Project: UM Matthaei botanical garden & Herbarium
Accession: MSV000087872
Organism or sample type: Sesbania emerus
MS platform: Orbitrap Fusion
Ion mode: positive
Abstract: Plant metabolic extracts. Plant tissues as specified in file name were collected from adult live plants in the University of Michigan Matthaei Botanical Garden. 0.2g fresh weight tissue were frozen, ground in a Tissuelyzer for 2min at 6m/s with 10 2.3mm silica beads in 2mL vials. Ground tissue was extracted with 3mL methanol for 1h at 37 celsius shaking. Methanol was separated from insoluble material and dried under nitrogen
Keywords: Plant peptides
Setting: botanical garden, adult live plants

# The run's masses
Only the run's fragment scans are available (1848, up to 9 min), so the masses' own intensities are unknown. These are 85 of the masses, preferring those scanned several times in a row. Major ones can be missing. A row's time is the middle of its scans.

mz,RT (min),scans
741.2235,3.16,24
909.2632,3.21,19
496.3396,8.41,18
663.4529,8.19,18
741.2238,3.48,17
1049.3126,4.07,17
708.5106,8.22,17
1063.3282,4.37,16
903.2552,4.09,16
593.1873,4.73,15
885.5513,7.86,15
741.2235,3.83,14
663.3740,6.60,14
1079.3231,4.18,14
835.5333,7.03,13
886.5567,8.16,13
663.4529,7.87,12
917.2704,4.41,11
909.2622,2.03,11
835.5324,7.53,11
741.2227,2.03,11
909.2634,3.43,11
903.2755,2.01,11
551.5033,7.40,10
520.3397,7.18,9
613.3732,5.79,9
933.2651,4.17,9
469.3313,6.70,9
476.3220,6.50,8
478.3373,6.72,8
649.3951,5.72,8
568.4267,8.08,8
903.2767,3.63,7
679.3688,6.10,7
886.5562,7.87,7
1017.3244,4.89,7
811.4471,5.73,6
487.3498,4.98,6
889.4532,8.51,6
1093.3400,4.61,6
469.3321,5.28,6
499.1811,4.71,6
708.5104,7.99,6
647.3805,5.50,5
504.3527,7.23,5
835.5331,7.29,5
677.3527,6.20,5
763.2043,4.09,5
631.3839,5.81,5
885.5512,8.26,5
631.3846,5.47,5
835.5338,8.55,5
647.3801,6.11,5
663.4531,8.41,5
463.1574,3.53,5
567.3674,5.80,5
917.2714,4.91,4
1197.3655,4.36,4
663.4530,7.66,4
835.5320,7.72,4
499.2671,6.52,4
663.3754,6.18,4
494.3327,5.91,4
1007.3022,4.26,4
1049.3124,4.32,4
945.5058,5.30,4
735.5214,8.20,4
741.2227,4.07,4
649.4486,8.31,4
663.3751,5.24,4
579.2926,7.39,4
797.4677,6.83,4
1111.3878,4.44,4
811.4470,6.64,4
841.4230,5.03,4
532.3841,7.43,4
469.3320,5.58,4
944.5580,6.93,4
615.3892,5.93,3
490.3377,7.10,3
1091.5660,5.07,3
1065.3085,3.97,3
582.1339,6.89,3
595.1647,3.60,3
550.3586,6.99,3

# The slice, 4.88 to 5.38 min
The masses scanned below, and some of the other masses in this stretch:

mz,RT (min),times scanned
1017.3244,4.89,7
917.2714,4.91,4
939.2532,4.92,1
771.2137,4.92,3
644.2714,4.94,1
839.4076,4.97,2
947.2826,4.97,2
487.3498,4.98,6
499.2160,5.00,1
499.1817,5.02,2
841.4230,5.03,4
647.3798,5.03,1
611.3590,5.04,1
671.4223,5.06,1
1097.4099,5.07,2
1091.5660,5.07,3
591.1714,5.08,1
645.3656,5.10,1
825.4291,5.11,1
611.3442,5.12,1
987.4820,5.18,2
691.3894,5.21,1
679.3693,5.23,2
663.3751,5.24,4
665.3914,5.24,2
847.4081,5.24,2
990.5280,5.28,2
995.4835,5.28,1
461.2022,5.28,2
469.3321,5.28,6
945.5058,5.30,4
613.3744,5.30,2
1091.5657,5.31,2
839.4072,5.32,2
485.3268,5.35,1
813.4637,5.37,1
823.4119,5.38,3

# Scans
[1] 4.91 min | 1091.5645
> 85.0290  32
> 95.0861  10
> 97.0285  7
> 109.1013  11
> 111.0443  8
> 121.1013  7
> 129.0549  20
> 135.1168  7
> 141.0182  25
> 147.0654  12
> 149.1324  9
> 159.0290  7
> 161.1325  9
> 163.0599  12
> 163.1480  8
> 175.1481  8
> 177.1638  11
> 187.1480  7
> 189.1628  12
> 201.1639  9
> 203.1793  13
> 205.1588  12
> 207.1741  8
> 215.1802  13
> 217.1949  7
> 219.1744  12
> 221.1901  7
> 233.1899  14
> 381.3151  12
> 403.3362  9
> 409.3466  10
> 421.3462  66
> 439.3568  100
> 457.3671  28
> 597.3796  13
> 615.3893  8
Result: C53H87O23+; most likely C53H86O23 as [M+H]+. No structure assigned. Confidence 0.98.
Fragment ions:
- m/z 85.0290 C4H5O2+
- m/z 95.0861 C7H11+
- m/z 97.0285 C5H5O2+
- m/z 109.1013 C8H13+
- m/z 111.0443 C6H7O2+
- m/z 121.1013 C9H13+
- m/z 129.0549 C6H9O3+
- m/z 135.1168 C10H15+
- m/z 141.0182 C6H5O4+
- m/z 147.0654 C6H11O4+
- m/z 149.1324 C11H17+
- m/z 159.0290 C6H7O5+
- m/z 161.1325 C12H17+
- m/z 163.0599 C6H11O5+
- m/z 163.1480 C12H19+
- m/z 175.1481 C13H19+
- m/z 177.1638 C13H21+
- m/z 187.1480 C14H19+
- m/z 201.1639 C15H21+
- m/z 203.1793 C15H23+
- m/z 205.1588 C14H21O+
- m/z 207.1741 C14H23O+
- m/z 215.1802 C16H23+
- m/z 217.1949 C16H25+
- m/z 219.1744 C15H23O+
- m/z 221.1901 C15H25O+
- m/z 233.1899 C16H25O+
- m/z 381.3151 C27H41O+
- m/z 403.3362 C30H43+
- m/z 409.3466 C29H45O+
- m/z 421.3462 C30H45O+
- m/z 439.3568 C30H47O2+
- m/z 457.3671 C30H49O3+
- m/z 615.3893 C36H55O8+
Structure candidates for C53H86O23 [M+H]+, most likely first:
- 0.15 Kudzusaponin SA3, CC1OC(OC2C(OC3C(OC4CCC5(C)C(CCC6(C)C5CC=C5C7CC(C)(C)C(O)C(OC8OCC(O)C(O)C8O)C7(C)CCC56C)C4(C)CO)OC(C(=O)O)C(O)C3O)OC(CO)C(O)C2O)C(O)C(O)C1O
- 0.03 CC1OC(OC2C(OC3C(OC4CCC5(C)C(CCC6(C)C5CC=C5C7CC(C)(C)C(OC8OCC(O)C(O)C8O)C(O)C7(C)CCC56C)C4(C)CO)OC(C(=O)O)C(O)C3O)OC(CO)C(O)C2O)C(O)C(O)C1O
- 0.82 not listed

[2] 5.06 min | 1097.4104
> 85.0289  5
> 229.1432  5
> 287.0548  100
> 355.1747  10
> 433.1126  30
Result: Tentative composition C56H62N6NaO16+. This ion alone may not settle the call. Confidence 0.67.
Fragment ions:
- m/z 85.0289 C4H5O2+

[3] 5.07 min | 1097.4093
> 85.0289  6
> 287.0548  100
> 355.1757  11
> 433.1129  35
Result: Tentative composition C56H62N6NaO16+. This ion alone may not settle the call. Confidence 0.69.
Fragment ions:
- m/z 85.0289 C4H5O2+

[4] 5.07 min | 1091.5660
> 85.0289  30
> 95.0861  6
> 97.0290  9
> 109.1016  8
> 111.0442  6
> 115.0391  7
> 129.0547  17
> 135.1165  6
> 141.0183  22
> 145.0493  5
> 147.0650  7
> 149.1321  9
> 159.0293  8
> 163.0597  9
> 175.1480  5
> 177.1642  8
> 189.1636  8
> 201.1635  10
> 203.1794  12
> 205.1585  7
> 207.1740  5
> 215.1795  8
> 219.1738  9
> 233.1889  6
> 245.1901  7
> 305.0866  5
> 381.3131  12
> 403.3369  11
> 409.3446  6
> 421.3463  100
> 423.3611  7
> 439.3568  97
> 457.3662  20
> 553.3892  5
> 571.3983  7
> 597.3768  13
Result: C53H87O23+; most likely C53H86O23 as [M+H]+. No structure assigned. Confidence 0.99.
Fragment ions:
- m/z 85.0289 C4H5O2+
- m/z 95.0861 C7H11+
- m/z 97.0290 C5H5O2+
- m/z 109.1016 C8H13+
- m/z 111.0442 C6H7O2+
- m/z 115.0391 C5H7O3+
- m/z 129.0547 C6H9O3+
- m/z 135.1165 C10H15+
- m/z 141.0183 C6H5O4+
- m/z 145.0493 C6H9O4+
- m/z 147.0650 C6H11O4+
- m/z 149.1321 C11H17+
- m/z 159.0293 C6H7O5+
- m/z 163.0597 C6H11O5+
- m/z 175.1480 C13H19+
- m/z 177.1642 C13H21+
- m/z 189.1636 C14H21+
- m/z 201.1635 C15H21+
- m/z 203.1794 C15H23+
- m/z 205.1585 C14H21O+
- m/z 207.1740 C14H23O+
- m/z 215.1795 C16H23+
- m/z 219.1738 C15H23O+
- m/z 245.1901 C17H25O+
- m/z 305.0866 C12H17O9+
- m/z 403.3369 C30H43+
- m/z 421.3463 C30H45O+
- m/z 423.3611 C30H47O+
- m/z 439.3568 C30H47O2+
- m/z 457.3662 C30H49O3+
Structure candidates for C53H86O23 [M+H]+, most likely first:
- 0.15 Kudzusaponin SA3, CC1OC(OC2C(OC3C(OC4CCC5(C)C(CCC6(C)C5CC=C5C7CC(C)(C)C(O)C(OC8OCC(O)C(O)C8O)C7(C)CCC56C)C4(C)CO)OC(C(=O)O)C(O)C3O)OC(CO)C(O)C2O)C(O)C(O)C1O
- 0.03 CC1OC(OC2C(OC3C(OC4CCC5(C)C(CCC6(C)C5CC=C5C7CC(C)(C)C(OC8OCC(O)C(O)C8O)C(O)C7(C)CCC56C)C4(C)CO)OC(C(=O)O)C(O)C3O)OC(CO)C(O)C2O)C(O)C(O)C1O
- 0.82 not listed

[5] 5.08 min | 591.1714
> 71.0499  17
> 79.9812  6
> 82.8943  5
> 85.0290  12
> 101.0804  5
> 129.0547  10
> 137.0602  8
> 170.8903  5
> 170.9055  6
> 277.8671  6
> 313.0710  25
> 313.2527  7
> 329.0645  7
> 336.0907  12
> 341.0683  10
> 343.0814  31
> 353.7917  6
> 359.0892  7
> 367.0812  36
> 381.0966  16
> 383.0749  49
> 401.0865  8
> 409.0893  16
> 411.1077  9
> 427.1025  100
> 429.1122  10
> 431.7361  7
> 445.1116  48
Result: C28H31O14+; most likely C28H30O14 as [M+H]+. No structure assigned. Confidence 0.88. Class: Flavonoids.
Fragment ions:
- m/z 71.0499 C4H7O+
- m/z 85.0290 C4H5O2+
- m/z 129.0547 C6H9O3+
- m/z 137.0602 C8H9O2+
- m/z 313.0710 C17H13O6+
- m/z 329.0645 C17H13O7+
- m/z 343.0814 C18H15O7+
- m/z 367.0812 C20H15O7+
- m/z 381.0966 C21H17O7+
- m/z 383.0749 C20H15O8+
- m/z 401.0865 C20H17O9+
- m/z 411.1077 C22H19O8+
- m/z 427.1025 C22H19O9+
- m/z 445.1116 C22H21O10+
Structure candidates for C28H30O14 [M+H]+, most likely first:
- 0.12 COc1cc(-c2cc(=O)c3c(O)c(C4OC(C)C(O)C(=O)C4OC4OC(C)C(O)C(O)C4O)c(O)cc3o2)ccc1O (in silico)
- 0.88 not listed

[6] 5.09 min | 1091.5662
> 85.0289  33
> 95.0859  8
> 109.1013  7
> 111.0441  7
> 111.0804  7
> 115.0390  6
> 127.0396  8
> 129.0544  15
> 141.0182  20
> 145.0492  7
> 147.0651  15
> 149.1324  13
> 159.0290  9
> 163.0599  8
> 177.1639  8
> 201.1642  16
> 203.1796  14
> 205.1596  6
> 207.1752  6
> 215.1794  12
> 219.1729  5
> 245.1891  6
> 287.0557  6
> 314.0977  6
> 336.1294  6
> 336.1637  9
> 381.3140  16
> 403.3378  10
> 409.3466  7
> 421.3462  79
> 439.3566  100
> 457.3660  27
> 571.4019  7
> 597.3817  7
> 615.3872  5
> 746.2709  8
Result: C53H87O23+; most likely C53H86O23 as [M+H]+. No structure assigned. Confidence 0.97.
Fragment ions:
- m/z 85.0289 C4H5O2+
- m/z 95.0859 C7H11+
- m/z 109.1013 C8H13+
- m/z 111.0441 C6H7O2+
- m/z 111.0804 C7H11O+
- m/z 115.0390 C5H7O3+
- m/z 127.0396 C6H7O3+
- m/z 129.0544 C6H9O3+
- m/z 141.0182 C6H5O4+
- m/z 145.0492 C6H9O4+
- m/z 147.0651 C6H11O4+
- m/z 149.1324 C11H17+
- m/z 159.0290 C6H7O5+
- m/z 163.0599 C6H11O5+
- m/z 177.1639 C13H21+
- m/z 201.1642 C15H21+
- m/z 203.1796 C15H23+
- m/z 205.1596 C14H21O+
- m/z 207.1752 C14H23O+
- m/z 215.1794 C16H23+
- m/z 245.1891 C17H25O+
- m/z 287.0557 C15H11O6+
- m/z 381.3140 C27H41O+
- m/z 409.3466 C29H45O+
- m/z 421.3462 C30H45O+
- m/z 439.3566 C30H47O2+
- m/z 457.3660 C30H49O3+
- m/z 615.3872 C36H55O8+
Structure candidates for C53H86O23 [M+H]+, most likely first:
- 0.15 Kudzusaponin SA3, CC1OC(OC2C(OC3C(OC4CCC5(C)C(CCC6(C)C5CC=C5C7CC(C)(C)C(O)C(OC8OCC(O)C(O)C8O)C7(C)CCC56C)C4(C)CO)OC(C(=O)O)C(O)C3O)OC(CO)C(O)C2O)C(O)C(O)C1O
- 0.03 CC1OC(OC2C(OC3C(OC4CCC5(C)C(CCC6(C)C5CC=C5C7CC(C)(C)C(OC8OCC(O)C(O)C8O)C(O)C7(C)CCC56C)C4(C)CO)OC(C(=O)O)C(O)C3O)OC(CO)C(O)C2O)C(O)C(O)C1O
- 0.82 not listed

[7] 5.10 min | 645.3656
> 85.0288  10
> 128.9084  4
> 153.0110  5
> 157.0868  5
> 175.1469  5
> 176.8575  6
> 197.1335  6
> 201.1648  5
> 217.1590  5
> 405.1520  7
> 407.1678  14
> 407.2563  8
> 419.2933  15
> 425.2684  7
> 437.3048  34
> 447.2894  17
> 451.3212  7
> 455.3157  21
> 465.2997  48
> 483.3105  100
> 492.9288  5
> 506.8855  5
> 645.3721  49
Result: Tentative composition C36H53O10+. This scan alone may not settle the call. Confidence 0.79.
Fragment ions:
- m/z 85.0288 C4H5O2+
- m/z 157.0868 C8H13O3+
- m/z 197.1335 C15H17+
- m/z 201.1648 C15H21+
- m/z 217.1590 C15H21O+
- m/z 419.2933 C29H39O2+
- m/z 425.2684 C27H37O4+
- m/z 437.3048 C29H41O3+
- m/z 447.2894 C30H39O3+
- m/z 451.3212 C30H43O3+
- m/z 455.3157 C29H43O4+
- m/z 465.2997 C30H41O4+
- m/z 483.3105 C30H43O5+

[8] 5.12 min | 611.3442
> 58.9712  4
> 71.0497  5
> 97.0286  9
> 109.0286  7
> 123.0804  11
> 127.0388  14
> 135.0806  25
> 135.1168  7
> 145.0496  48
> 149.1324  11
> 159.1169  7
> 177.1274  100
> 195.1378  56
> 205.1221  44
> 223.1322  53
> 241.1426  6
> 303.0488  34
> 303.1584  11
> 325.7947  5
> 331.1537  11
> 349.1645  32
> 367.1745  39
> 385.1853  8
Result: Candidate ion formulas, none certain: C32H51O11+, score 0.21. By mass alone: 159.1169 C12H15+, 149.1324 C11H17+, 145.0496 C6H9O4+, 135.1168 C10H15+, 135.0806 C9H11O+, 127.0388 C6H7O3+, 123.0804 C8H11O+, 109.0286 C6H5O2+, 97.0286 C5H5O2+.

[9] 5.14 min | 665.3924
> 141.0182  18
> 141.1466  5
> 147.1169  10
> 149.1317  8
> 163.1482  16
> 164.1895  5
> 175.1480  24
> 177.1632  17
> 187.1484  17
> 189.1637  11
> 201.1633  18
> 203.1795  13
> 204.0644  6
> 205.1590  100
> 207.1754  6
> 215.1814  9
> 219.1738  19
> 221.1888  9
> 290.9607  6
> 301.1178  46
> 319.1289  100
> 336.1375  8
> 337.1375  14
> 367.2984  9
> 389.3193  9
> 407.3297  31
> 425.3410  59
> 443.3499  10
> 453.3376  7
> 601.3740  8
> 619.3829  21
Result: By mass alone: 163.1482 C12H19+, 147.1169 C11H15+.

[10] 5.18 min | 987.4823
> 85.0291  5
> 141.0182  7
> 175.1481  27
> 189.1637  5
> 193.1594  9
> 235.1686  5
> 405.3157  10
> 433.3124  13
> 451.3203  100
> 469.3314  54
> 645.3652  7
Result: C48H75O21+; most likely C48H74O21 as [M+H]+. No structure assigned. This scan alone may not settle the call. Confidence 0.80.
Fragment ions:
- m/z 85.0291 C4H5O2+
- m/z 141.0182 C6H5O4+
- m/z 175.1481 C13H19+
- m/z 189.1637 C14H21+
- m/z 193.1594 C13H21O+
- m/z 235.1686 C15H23O2+
- m/z 405.3157 C29H41O+
- m/z 451.3203 C30H43O3+
- m/z 469.3314 C30H45O4+
- m/z 645.3652 C36H53O10+

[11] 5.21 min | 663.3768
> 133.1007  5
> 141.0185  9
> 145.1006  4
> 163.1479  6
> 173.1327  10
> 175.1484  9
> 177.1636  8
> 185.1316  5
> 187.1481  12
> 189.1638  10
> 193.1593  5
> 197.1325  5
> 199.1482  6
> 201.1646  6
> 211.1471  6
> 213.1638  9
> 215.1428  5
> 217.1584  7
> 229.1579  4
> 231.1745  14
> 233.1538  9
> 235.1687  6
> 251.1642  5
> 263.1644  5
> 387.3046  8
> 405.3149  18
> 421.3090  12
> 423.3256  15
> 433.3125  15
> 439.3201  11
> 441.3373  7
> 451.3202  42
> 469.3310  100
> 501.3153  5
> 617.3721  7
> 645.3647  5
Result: C36H55O11+; most likely C36H54O11 as [M+H]+. No structure assigned. Confidence 0.91.
Fragment ions:
- m/z 133.1007 C10H13+
- m/z 141.0185 C6H5O4+
- m/z 145.1006 C11H13+
- m/z 163.1479 C12H19+
- m/z 173.1327 C13H17+
- m/z 175.1484 C13H19+
- m/z 177.1636 C13H21+
- m/z 185.1316 C14H17+
- m/z 187.1481 C14H19+
- m/z 189.1638 C14H21+
- m/z 193.1593 C13H21O+
- m/z 197.1325 C15H17+
- m/z 199.1482 C15H19+
- m/z 201.1646 C15H21+
- m/z 213.1638 C16H21+
- m/z 215.1428 C15H19O+
- m/z 217.1584 C15H21O+
- m/z 229.1579 C16H21O+
- m/z 231.1745 C16H23O+
- m/z 233.1538 C15H21O2+
- m/z 235.1687 C15H23O2+
- m/z 251.1642 C15H23O3+
- m/z 263.1644 C16H23O3+
- m/z 387.3046 C29H39+
- m/z 405.3149 C29H41O+
- m/z 421.3090 C29H41O2+
- m/z 423.3256 C29H43O2+
- m/z 439.3201 C29H43O3+
- m/z 441.3373 C29H45O3+
- m/z 451.3202 C30H43O3+
- m/z 469.3310 C30H45O4+
- m/z 645.3647 C36H53O10+ loss of H2O
Structure candidates for C36H54O11 [M+H]+, most likely first:
- 0.16 CC1(C(=O)O)CCC2(C)CCC3(C)C(=CC(=O)C4C5(C)CCC(OC6OC(C(=O)O)C(O)C(O)C6O)C(C)(CO)C5CCC43C)C2C1 (in silico)
- 0.84 not listed

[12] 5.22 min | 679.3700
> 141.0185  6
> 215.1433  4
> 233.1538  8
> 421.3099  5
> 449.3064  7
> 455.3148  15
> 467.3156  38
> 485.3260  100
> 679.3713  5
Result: C36H55O12+; most likely C36H54O12 as [M+H]+. No structure assigned. Confidence 0.89.
Fragment ions:
- m/z 141.0185 C6H5O4+
- m/z 215.1433 C15H19O+
- m/z 233.1538 C15H21O2+
- m/z 421.3099 C29H41O2+
- m/z 449.3064 C30H41O3+
- m/z 455.3148 C29H43O4+
- m/z 467.3156 C30H43O4+
- m/z 485.3260 C30H45O5+
- m/z 679.3713 precursor

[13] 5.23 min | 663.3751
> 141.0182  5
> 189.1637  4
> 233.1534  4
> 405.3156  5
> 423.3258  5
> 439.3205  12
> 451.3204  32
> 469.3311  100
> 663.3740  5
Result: C36H55O11+; most likely C36H54O11 as [M+H]+. No structure assigned. Confidence 0.97.
Fragment ions:
- m/z 141.0182 C6H5O4+
- m/z 189.1637 C14H21+
- m/z 233.1534 C15H21O2+
- m/z 405.3156 C29H41O+
- m/z 423.3258 C29H43O2+
- m/z 439.3205 C29H43O3+
- m/z 451.3204 C30H43O3+
- m/z 469.3311 C30H45O4+
- m/z 663.3740 precursor
Structure candidates for C36H54O11 [M+H]+, most likely first:
- 0.16 CC1(C(=O)O)CCC2(C)CCC3(C)C(=CC(=O)C4C5(C)CCC(OC6OC(C(=O)O)C(O)C(O)C6O)C(C)(CO)C5CCC43C)C2C1 (in silico)
- 0.84 not listed

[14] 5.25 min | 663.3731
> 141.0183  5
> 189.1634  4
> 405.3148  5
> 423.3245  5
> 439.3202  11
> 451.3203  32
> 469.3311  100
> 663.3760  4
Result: C36H55O11+; most likely C36H54O11 as [M+H]+. No structure assigned. Confidence 0.97.
Fragment ions:
- m/z 141.0183 C6H5O4+
- m/z 189.1634 C14H21+
- m/z 405.3148 C29H41O+
- m/z 423.3245 C29H43O2+
- m/z 439.3202 C29H43O3+
- m/z 451.3203 C30H43O3+
- m/z 469.3311 C30H45O4+
- m/z 663.3760 precursor
Structure candidates for C36H54O11 [M+H]+, most likely first:
- 0.16 CC1(C(=O)O)CCC2(C)CCC3(C)C(=CC(=O)C4C5(C)CCC(OC6OC(C(=O)O)C(O)C(O)C6O)C(C)(CO)C5CCC43C)C2C1 (in silico)
- 0.84 not listed

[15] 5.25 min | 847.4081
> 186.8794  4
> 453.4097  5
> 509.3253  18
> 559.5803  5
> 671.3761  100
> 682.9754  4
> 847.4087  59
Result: The ion is C42H64NaO16+. Confidence 0.96.
Fragment ions:
- m/z 453.4097 C32H53O+
- m/z 671.3761 C36H56NaO10+
- m/z 847.4087 precursor

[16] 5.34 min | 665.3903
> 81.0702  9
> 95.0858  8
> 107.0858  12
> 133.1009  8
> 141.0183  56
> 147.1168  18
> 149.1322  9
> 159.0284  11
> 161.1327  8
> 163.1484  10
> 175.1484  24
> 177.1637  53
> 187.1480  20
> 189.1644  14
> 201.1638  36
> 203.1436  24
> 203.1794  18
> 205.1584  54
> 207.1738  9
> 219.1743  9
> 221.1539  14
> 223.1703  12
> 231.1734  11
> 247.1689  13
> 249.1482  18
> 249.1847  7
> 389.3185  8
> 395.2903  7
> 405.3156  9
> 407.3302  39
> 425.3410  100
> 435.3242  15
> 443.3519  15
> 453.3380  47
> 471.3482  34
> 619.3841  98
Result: C36H57O11+; most likely C36H56O11 as [M+H]+. No structure assigned. Confidence 0.94.
Fragment ions:
- m/z 81.0702 C6H9+
- m/z 95.0858 C7H11+
- m/z 107.0858 C8H11+
- m/z 133.1009 C10H13+
- m/z 141.0183 C6H5O4+
- m/z 147.1168 C11H15+
- m/z 149.1322 C11H17+
- m/z 159.0284 C6H7O5+
- m/z 161.1327 C12H17+
- m/z 163.1484 C12H19+
- m/z 175.1484 C13H19+
- m/z 177.1637 C13H21+
- m/z 187.1480 C14H19+
- m/z 189.1644 C14H21+
- m/z 201.1638 C15H21+
- m/z 203.1436 C14H19O+
- m/z 203.1794 C15H23+
- m/z 205.1584 C14H21O+
- m/z 207.1738 C14H23O+
- m/z 219.1743 C15H23O+
- m/z 221.1539 C14H21O2+
- m/z 247.1689 C16H23O2+
- m/z 249.1482 C15H21O3+
- m/z 249.1847 C16H25O2+
- m/z 405.3156 C29H41O+
- m/z 407.3302 C29H43O+
- m/z 425.3410 C29H45O2+
- m/z 435.3242 C30H43O2+
- m/z 443.3519 C29H47O3+
- m/z 453.3380 C30H45O3+
- m/z 471.3482 C30H47O4+
- m/z 619.3841 C35H55O9+ loss of CH2O2

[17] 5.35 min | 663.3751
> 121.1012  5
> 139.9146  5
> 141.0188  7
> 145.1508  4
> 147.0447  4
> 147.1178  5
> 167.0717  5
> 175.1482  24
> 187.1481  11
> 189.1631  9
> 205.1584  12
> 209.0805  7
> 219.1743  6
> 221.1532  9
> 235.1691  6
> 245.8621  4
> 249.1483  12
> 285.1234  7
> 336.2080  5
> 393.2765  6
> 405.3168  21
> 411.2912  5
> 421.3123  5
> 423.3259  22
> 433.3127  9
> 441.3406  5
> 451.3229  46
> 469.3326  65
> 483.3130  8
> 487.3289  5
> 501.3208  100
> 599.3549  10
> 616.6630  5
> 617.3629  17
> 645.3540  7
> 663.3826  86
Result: Precursor loses C6H10O5 to 501.3208. By mass alone: 141.0188 C6H5O4+.

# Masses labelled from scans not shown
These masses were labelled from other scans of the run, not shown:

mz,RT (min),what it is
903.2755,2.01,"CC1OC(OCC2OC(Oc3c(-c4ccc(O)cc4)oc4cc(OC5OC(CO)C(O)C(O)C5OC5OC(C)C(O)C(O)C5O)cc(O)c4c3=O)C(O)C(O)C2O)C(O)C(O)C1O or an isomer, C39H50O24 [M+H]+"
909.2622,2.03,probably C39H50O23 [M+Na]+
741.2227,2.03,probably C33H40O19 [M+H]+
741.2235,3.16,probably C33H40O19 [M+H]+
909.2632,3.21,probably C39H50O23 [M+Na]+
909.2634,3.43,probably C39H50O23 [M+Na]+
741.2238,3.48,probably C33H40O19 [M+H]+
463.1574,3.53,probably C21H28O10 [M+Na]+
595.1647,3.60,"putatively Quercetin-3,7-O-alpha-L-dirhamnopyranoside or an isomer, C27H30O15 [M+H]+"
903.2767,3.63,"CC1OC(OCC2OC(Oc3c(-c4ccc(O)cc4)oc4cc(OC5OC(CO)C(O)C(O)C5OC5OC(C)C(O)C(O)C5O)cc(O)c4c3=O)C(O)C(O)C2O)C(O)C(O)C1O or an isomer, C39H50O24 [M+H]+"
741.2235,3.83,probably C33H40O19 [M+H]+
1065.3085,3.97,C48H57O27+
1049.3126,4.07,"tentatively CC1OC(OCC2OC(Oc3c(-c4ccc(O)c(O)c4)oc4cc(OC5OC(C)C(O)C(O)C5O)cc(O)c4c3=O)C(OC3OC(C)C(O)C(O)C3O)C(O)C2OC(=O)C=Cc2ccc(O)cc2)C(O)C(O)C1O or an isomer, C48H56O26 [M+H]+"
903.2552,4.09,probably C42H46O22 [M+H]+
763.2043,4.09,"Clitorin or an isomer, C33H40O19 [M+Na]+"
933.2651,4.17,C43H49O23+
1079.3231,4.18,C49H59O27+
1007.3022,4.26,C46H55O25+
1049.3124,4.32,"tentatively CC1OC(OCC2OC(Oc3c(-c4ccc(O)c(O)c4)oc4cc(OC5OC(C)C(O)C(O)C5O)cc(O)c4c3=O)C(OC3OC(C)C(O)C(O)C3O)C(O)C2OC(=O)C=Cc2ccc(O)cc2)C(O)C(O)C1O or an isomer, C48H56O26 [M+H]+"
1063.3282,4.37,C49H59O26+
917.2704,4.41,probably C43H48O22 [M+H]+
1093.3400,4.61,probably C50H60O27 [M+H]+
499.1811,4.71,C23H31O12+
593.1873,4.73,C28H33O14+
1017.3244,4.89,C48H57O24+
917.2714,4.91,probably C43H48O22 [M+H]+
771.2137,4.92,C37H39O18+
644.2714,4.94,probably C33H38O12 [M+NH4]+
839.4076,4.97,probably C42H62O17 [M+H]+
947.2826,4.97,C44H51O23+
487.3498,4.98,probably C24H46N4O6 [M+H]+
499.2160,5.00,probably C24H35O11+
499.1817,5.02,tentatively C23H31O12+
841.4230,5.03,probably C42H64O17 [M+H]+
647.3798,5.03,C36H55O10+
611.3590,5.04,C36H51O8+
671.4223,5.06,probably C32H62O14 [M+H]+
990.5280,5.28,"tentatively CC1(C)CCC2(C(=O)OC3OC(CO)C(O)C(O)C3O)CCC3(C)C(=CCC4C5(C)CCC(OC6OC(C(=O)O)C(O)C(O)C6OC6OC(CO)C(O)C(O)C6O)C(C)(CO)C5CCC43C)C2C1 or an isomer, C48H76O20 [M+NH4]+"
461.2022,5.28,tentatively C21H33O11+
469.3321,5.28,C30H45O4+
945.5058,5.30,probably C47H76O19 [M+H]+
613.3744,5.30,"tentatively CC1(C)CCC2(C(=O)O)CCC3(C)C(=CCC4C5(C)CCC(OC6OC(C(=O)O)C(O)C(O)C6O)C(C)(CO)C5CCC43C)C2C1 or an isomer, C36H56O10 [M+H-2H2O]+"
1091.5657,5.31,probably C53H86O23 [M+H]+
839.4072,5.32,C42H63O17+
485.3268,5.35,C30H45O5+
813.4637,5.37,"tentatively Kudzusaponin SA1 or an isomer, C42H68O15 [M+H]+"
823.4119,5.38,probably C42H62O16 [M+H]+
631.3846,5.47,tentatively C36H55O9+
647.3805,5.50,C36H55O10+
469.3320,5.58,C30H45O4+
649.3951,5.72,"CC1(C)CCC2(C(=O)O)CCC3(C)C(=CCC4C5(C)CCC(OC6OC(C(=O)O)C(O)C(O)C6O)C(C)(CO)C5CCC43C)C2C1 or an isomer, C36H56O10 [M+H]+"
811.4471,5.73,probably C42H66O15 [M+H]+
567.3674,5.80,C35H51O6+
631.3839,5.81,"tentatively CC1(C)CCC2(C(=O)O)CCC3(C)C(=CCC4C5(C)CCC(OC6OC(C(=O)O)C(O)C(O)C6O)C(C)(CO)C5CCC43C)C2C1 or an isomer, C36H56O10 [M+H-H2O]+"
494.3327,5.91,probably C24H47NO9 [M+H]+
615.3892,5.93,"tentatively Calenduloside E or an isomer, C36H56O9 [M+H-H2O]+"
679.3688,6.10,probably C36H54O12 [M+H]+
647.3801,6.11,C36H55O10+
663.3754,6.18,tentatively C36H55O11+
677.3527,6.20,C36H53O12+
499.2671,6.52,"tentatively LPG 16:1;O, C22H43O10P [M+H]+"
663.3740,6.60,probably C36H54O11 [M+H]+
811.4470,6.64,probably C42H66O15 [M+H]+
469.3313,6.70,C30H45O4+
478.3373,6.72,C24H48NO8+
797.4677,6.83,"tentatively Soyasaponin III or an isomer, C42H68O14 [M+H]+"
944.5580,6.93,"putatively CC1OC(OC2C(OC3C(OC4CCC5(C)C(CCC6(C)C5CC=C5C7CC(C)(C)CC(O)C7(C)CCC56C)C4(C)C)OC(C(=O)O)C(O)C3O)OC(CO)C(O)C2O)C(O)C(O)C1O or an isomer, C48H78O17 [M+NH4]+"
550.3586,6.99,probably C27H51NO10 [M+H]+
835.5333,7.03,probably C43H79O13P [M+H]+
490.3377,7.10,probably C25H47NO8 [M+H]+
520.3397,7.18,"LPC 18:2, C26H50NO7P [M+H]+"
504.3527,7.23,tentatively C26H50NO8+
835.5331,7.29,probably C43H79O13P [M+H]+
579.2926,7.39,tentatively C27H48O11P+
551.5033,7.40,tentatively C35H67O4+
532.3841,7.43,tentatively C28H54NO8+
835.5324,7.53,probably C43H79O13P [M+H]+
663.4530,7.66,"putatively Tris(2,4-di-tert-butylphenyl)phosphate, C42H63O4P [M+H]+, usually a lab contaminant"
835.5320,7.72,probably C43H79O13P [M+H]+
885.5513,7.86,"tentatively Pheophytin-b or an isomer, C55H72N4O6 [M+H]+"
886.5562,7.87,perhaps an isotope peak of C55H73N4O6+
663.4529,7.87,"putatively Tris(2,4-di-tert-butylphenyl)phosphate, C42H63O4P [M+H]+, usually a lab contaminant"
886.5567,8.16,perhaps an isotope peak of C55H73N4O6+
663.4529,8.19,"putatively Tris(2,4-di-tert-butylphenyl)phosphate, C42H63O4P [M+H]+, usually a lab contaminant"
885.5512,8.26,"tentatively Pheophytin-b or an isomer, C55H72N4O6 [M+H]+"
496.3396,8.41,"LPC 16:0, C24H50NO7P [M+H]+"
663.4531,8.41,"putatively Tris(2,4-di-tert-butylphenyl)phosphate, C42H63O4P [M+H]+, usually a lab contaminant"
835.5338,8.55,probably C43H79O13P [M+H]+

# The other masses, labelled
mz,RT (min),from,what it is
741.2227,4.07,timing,probably [M+H]+ of the molecule that gives 763.2043 (Clitorin or an isomer)
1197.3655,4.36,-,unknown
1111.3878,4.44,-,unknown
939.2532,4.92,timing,probably [M+Na]+ of the molecule that gives 917.2714 (C43H48O22)
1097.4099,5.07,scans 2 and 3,tentatively C56H62N6NaO16+
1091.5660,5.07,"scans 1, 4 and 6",probably C53H86O23 [M+H]+
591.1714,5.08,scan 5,probably C28H30O14 [M+H]+
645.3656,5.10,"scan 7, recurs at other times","tentatively C36H53O10+ (perhaps background, or a peak's tail)"
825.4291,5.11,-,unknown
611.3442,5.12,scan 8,unknown
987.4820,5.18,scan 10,probably C48H74O21 [M+H]+
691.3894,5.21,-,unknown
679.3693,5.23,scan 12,probably C36H54O12 [M+H]+
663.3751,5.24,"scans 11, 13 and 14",probably C36H54O11 [M+H]+
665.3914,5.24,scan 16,probably C36H56O11 [M+H]+
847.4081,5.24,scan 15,C42H64NaO16+
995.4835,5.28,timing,probably [M+Na]+ of the molecule that gives 990.5280 (C48H76O20)
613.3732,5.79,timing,probably [M+H-2H2O]+ of the molecule that gives 649.3951 (C36H56O10)
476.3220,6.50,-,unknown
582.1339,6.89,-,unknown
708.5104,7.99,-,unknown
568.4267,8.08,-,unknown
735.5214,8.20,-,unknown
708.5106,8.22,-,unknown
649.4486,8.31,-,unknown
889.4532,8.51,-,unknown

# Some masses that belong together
- At 4.09 min, 2 masses probably come from one molecule, Clitorin or an isomer (C33H40O19): 763.2043 [M+Na]+ and 741.2227 [M+H]+.
- At 4.91 min, 2 masses probably come from one molecule, C43H48O22: 917.2714 [M+H]+ and 939.2532 [M+Na]+.
- At 5.28 min, 2 masses probably come from one molecule, tentatively CC1(C)CCC2(C(=O)OC3OC(CO)C(O)C(O)C3O)CCC3(C)C(=CCC4C5(C)CCC(OC6OC(C(=O)O)C(O)C(O)C6OC6OC(CO)C(O)C(O)C6O)C(C)(CO)C5CCC43C)C2C1 or an isomer (C48H76O20): 990.5280 [M+NH4]+ and 995.4835 [M+Na]+.
- At 5.72 min, 2 masses probably come from one molecule, CC1(C)CCC2(C(=O)O)CCC3(C)C(=CCC4C5(C)CCC(OC6OC(C(=O)O)C(O)C(O)C6O)C(C)(CO)C5CCC43C)C2C1 or an isomer (C36H56O10): 649.3951 [M+H]+ and 613.3732 [M+H-2H2O]+.